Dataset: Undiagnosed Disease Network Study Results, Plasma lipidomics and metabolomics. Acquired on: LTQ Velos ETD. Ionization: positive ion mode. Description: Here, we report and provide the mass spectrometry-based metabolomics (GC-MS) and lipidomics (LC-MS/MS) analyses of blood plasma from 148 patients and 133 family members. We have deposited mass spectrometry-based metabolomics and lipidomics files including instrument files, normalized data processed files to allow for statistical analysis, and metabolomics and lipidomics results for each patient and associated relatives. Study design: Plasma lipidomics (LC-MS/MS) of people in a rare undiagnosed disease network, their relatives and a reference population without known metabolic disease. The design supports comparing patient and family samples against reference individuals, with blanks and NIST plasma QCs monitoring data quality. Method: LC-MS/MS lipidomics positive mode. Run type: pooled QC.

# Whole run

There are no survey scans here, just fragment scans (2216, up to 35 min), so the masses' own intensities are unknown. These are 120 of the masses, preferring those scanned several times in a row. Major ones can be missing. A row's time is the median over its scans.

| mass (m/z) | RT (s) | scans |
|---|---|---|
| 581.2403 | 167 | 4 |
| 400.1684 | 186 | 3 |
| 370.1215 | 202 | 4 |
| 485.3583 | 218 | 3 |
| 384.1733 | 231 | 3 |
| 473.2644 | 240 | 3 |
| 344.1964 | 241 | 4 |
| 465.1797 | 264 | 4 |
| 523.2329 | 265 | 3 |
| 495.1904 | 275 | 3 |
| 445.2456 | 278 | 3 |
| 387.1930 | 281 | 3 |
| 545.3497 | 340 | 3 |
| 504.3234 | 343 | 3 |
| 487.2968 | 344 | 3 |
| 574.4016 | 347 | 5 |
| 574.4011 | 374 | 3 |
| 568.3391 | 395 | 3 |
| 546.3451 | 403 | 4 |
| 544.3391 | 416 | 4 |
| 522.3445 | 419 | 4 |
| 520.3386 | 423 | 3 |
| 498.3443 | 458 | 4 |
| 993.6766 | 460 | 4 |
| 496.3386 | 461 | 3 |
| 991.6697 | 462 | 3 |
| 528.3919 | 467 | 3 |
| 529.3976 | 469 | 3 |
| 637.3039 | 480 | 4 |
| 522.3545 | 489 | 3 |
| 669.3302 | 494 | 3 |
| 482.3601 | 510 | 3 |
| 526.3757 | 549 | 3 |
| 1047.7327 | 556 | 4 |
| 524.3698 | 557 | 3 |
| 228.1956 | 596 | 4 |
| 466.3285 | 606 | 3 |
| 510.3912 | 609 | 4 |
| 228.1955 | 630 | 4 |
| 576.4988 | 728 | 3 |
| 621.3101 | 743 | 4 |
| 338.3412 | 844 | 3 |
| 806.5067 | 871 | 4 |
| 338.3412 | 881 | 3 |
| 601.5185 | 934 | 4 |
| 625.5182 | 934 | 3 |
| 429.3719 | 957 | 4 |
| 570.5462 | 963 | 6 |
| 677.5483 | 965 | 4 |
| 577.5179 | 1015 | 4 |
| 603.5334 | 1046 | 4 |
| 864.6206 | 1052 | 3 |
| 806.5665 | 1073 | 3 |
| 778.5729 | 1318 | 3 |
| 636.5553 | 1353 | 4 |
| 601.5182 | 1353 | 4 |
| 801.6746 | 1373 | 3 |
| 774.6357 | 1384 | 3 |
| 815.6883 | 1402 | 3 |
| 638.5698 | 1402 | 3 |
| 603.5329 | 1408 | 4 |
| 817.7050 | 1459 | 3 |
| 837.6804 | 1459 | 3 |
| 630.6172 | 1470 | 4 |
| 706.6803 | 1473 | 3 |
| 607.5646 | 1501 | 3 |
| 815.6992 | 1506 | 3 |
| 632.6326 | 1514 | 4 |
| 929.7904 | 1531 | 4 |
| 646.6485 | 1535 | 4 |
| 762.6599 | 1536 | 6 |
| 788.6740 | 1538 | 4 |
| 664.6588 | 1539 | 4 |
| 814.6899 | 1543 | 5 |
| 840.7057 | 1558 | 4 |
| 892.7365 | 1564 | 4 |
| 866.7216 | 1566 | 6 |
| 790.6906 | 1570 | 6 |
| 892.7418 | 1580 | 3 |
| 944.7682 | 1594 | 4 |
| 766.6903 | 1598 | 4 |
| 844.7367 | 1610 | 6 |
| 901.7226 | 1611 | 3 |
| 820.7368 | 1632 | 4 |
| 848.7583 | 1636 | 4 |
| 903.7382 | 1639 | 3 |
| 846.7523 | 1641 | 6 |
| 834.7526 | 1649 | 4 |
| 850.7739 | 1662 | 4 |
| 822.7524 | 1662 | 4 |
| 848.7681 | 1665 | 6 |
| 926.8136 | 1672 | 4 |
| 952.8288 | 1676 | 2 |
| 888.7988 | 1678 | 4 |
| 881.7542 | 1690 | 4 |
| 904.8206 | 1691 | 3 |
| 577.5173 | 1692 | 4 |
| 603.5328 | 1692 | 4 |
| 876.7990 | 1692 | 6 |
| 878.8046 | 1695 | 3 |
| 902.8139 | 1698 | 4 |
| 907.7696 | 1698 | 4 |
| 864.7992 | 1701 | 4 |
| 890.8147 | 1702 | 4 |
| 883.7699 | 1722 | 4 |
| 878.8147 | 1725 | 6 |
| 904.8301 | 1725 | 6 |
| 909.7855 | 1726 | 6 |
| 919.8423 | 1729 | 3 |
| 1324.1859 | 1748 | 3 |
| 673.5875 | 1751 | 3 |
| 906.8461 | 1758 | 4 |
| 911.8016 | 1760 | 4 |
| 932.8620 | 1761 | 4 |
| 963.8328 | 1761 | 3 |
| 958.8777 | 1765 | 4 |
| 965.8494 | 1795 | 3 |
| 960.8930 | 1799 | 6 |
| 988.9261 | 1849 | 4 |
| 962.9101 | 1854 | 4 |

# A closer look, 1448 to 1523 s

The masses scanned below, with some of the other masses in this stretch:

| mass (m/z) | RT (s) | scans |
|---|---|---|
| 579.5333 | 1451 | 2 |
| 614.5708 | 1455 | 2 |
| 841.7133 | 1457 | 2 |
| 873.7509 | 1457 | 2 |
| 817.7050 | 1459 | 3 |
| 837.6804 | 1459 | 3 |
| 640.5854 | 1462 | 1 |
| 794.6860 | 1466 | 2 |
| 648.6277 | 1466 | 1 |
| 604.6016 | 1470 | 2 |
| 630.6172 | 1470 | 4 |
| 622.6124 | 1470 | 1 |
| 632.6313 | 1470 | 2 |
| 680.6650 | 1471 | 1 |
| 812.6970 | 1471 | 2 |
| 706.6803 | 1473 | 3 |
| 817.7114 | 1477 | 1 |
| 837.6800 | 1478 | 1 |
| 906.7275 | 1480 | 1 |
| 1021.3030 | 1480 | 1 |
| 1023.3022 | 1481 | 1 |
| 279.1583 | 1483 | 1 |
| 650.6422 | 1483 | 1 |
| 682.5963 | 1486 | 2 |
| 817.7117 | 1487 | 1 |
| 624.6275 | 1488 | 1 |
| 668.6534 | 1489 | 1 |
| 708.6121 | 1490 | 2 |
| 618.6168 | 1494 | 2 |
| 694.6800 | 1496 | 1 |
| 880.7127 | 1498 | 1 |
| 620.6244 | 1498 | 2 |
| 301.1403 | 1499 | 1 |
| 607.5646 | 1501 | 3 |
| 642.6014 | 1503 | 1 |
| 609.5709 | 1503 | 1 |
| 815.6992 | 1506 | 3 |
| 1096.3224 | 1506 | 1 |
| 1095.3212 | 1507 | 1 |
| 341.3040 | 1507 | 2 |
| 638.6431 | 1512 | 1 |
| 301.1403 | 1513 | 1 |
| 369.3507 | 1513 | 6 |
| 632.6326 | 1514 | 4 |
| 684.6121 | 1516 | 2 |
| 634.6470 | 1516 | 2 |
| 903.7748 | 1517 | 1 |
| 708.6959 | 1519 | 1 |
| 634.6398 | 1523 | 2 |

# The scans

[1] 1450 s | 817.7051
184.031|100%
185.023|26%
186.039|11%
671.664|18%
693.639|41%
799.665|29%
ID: Best ion formula, uncertain: C47H96N2O6P+. The selected precursor is its M+2 isotope peak.

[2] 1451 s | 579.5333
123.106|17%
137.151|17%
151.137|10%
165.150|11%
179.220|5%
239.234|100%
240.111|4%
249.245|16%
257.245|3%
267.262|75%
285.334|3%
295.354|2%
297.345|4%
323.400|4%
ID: Composition C37H71O4+; not identified further. This scan alone may not settle the call.

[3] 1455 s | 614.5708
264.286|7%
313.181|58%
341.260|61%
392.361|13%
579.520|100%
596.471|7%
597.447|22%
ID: Best ion formula, uncertain: C37H76NO5+.

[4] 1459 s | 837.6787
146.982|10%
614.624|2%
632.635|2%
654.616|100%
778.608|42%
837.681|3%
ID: Probably SM 42:1;O2, C47H95N2O6P, as [M+Na]+. (p = 0.83).
Assigned peaks: m/z 146.982 C2H5NaO4P+ | m/z 778.608 C44H86NNaO6P+ | m/z 837.681 C47H95N2NaO6P+ (precursor)

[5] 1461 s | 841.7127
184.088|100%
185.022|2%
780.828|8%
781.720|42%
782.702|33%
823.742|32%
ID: Probably SM 44:2;O2, C49H97N2O6P, as [M+H]+. This scan alone may not settle the call. (p = 0.76)

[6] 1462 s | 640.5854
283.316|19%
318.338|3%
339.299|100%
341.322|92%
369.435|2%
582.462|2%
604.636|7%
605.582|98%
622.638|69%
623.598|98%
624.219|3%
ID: Best ion formula, uncertain: C39H78NO5+. This scan alone may not settle the call. Much of the strong signal is not assigned to this ion.

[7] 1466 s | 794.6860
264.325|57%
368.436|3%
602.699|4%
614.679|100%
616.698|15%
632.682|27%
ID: Composition C48H92NO7+; not identified further. This scan alone may not settle the call.

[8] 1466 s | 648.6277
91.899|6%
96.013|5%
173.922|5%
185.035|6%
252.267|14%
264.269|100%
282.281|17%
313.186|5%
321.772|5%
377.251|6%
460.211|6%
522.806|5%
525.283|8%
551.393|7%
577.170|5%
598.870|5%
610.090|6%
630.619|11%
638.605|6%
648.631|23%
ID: A weak lead: Cer 42:2;O2, C42H81NO3, [M+H]+. This scan alone may not settle the call. (p = 0.57).
Assigned peaks: m/z 264.269 C18H34N+ | m/z 630.619 C42H80NO2+ | m/z 648.631 C42H82NO3+ (precursor)

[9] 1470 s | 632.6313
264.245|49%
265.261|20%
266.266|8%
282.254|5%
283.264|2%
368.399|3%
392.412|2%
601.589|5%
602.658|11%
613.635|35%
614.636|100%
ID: Composition C42H82NO2+; not identified further. This scan alone may not settle the call. Much of the strong signal is not assigned to this ion.

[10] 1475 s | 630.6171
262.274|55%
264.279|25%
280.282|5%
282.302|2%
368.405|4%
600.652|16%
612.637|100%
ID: Reads as inorganic or metal-containing ion. (p = 0.80)

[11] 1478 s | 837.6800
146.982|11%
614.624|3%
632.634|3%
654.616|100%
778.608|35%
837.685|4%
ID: Probably SM 42:1;O2, C47H95N2O6P, as [M+Na]+. (p = 0.83).
Assigned peaks: m/z 146.982 C2H5NaO4P+ | m/z 778.608 C44H86NNaO6P+ | m/z 837.685 C47H95N2NaO6P+ (precursor)

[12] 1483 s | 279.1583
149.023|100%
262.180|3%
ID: Likely formula C16H22O4 ([M+H]+, ion C16H23O4+). (p = 0.79). Class: Benzene and substituted derivatives.
Assigned peaks: m/z 149.023 C8H5O3+
Possible structures for C16H22O4 [M+H]+ (probability): Dibutyl phthalate, CCCCOC(=O)c1ccccc1C(=O)OCCCC, p=0.27 | Diisobutyl phthalate, CC(C)COC(=O)c1ccccc1C(=O)OCC(C)C, p=0.07 | Octyl hydrogen phthalate, CCCCCCCCOC(=O)c1ccccc1C(=O)O, p=0.07 | not listed, p=0.59

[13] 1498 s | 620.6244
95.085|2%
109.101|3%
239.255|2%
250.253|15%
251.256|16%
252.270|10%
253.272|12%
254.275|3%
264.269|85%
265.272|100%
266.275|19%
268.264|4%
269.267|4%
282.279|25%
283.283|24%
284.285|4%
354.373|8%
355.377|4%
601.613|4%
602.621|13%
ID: Best ion formula, uncertain: C41H80NO2+. The selected precursor is its M+2 isotope peak.

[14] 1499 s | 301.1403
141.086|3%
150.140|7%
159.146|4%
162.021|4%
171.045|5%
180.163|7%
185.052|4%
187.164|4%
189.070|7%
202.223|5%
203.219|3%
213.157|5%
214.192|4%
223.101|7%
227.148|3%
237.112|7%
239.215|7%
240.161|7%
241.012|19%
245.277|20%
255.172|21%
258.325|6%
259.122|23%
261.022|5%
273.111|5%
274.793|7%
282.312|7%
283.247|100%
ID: Best ion formula, uncertain: C16H22NaO4+. This scan alone may not settle the call. Much of the strong signal is not assigned to this ion.

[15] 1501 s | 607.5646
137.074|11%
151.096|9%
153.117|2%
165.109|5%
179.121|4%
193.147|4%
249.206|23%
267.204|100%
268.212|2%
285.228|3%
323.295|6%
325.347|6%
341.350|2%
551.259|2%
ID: Composition C39H75O4+; not identified further. This scan alone may not settle the call.

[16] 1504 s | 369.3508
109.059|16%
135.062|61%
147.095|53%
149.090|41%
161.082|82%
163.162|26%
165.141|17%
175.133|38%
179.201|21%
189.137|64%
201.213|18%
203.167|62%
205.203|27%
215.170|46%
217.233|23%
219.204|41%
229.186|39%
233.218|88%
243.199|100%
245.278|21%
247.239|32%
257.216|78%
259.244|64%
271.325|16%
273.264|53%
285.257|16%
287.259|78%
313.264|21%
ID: Composition C27H45+; not identified further. This scan alone may not settle the call. Much of the strong signal is not assigned to this ion.

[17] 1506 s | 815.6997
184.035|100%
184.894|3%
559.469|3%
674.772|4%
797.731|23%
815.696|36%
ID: Best ion formula, uncertain: C47H96N2O6P+. This scan alone may not settle the call.

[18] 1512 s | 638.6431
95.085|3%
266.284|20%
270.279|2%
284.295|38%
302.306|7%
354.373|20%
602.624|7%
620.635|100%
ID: Probably Cer 41:0;O2, C41H83NO3, as [M+H]+. (p = 0.82).
Assigned peaks: m/z 266.284 C18H36N+ | m/z 284.295 C18H38NO+ | m/z 302.306 C18H40NO2+ | m/z 354.373 C23H48NO+ | m/z 602.624 C41H80NO+ | m/z 620.635 C41H82NO2+

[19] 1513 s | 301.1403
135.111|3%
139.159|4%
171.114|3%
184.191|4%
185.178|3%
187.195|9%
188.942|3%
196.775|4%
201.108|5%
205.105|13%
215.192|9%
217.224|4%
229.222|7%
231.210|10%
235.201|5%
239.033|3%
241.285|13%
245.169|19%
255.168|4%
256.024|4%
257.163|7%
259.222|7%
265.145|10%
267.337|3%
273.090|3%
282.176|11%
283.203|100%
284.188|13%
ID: Best ion formula, uncertain: C16H22NaO4+. This scan alone may not settle the call. Much of the strong signal is not assigned to this ion.

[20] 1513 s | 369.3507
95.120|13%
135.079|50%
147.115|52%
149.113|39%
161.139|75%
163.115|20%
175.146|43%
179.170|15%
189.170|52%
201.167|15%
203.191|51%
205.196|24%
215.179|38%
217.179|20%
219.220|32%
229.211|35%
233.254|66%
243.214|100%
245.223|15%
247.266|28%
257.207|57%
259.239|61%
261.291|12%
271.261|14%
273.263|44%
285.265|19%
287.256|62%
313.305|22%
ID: Best ion formula, uncertain: C27H45+. This scan alone may not settle the call. Much of the strong signal is not assigned to this ion.

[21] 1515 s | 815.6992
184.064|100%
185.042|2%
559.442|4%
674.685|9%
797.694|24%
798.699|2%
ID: Best ion formula, uncertain: C47H96N2O6P+.

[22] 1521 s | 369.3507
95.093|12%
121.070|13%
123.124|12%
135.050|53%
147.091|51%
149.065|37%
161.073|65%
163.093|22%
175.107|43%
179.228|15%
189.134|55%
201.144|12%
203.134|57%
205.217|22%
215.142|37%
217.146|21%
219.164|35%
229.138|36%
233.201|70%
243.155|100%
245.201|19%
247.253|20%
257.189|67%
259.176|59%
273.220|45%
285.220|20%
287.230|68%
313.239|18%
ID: Best ion formula, uncertain: C27H45+. This scan alone may not settle the call. Much of the strong signal is not assigned to this ion.

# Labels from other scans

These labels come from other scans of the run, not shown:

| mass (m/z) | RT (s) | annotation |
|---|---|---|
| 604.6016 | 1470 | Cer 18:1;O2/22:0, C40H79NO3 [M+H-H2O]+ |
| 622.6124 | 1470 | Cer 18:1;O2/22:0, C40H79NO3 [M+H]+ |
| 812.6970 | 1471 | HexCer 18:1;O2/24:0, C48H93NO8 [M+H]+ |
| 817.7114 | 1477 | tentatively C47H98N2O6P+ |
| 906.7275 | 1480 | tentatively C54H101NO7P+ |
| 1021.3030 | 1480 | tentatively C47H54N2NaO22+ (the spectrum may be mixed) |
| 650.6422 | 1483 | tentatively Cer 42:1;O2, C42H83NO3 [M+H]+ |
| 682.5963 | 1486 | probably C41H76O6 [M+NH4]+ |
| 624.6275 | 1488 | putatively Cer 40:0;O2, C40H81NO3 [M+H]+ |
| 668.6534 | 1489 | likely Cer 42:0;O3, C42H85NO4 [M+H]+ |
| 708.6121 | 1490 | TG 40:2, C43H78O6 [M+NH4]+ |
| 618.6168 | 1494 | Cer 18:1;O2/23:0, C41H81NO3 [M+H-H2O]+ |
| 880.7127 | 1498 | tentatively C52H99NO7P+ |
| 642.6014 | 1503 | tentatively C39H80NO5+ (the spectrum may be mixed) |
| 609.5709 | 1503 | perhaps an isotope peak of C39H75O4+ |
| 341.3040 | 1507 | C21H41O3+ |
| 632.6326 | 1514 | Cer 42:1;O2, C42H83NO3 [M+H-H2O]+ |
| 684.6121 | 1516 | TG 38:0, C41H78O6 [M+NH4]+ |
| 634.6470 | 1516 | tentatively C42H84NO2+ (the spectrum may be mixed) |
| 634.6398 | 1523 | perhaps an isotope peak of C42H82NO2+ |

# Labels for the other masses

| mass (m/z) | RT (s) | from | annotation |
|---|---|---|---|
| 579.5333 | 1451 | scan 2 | probably C37H71O4+ |
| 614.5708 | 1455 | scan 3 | tentatively C37H76NO5+ |
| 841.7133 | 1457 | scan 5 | likely SM 44:2;O2, C49H97N2O6P [M+H]+ |
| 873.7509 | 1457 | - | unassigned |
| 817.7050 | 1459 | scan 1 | perhaps an isotope peak of C47H96N2O6P+ |
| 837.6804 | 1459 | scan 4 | likely SM 42:1;O2, C47H95N2O6P [M+Na]+ |
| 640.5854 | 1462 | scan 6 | tentatively C39H78NO5+ (the spectrum may be mixed) |
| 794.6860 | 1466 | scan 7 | probably C48H92NO7+ |
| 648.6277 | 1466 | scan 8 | tentatively Cer 42:2;O2, C42H81NO3 [M+H]+ |
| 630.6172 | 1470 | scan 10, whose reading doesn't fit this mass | unassigned |
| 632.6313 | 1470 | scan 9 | probably C42H82NO2+ (the spectrum may be mixed) |
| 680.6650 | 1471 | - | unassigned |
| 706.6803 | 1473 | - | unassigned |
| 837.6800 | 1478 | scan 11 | likely SM 42:1;O2, C47H95N2O6P [M+Na]+ |
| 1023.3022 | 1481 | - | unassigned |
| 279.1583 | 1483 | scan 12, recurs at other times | probably C16H22O4 [M+H]+ (perhaps background, or a peak's tail) |
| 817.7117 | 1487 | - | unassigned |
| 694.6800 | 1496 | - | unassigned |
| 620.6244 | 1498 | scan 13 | perhaps an isotope peak of C41H80NO2+ |
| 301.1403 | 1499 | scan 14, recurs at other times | tentatively C16H22NaO4+ (the spectrum may be mixed) (perhaps background, or a peak's tail) |
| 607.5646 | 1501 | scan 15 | probably C39H75O4+ |
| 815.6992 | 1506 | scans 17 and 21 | tentatively C47H96N2O6P+ |
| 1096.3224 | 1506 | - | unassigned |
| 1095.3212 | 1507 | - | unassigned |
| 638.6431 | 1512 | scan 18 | likely Cer 41:0;O2, C41H83NO3 [M+H]+ |
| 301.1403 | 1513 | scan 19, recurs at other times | tentatively C16H22NaO4+ (the spectrum may be mixed) (perhaps background, or a peak's tail) |
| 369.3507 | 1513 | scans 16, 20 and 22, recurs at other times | probably C27H45+ (the spectrum may be mixed) (perhaps background, or a peak's tail) |
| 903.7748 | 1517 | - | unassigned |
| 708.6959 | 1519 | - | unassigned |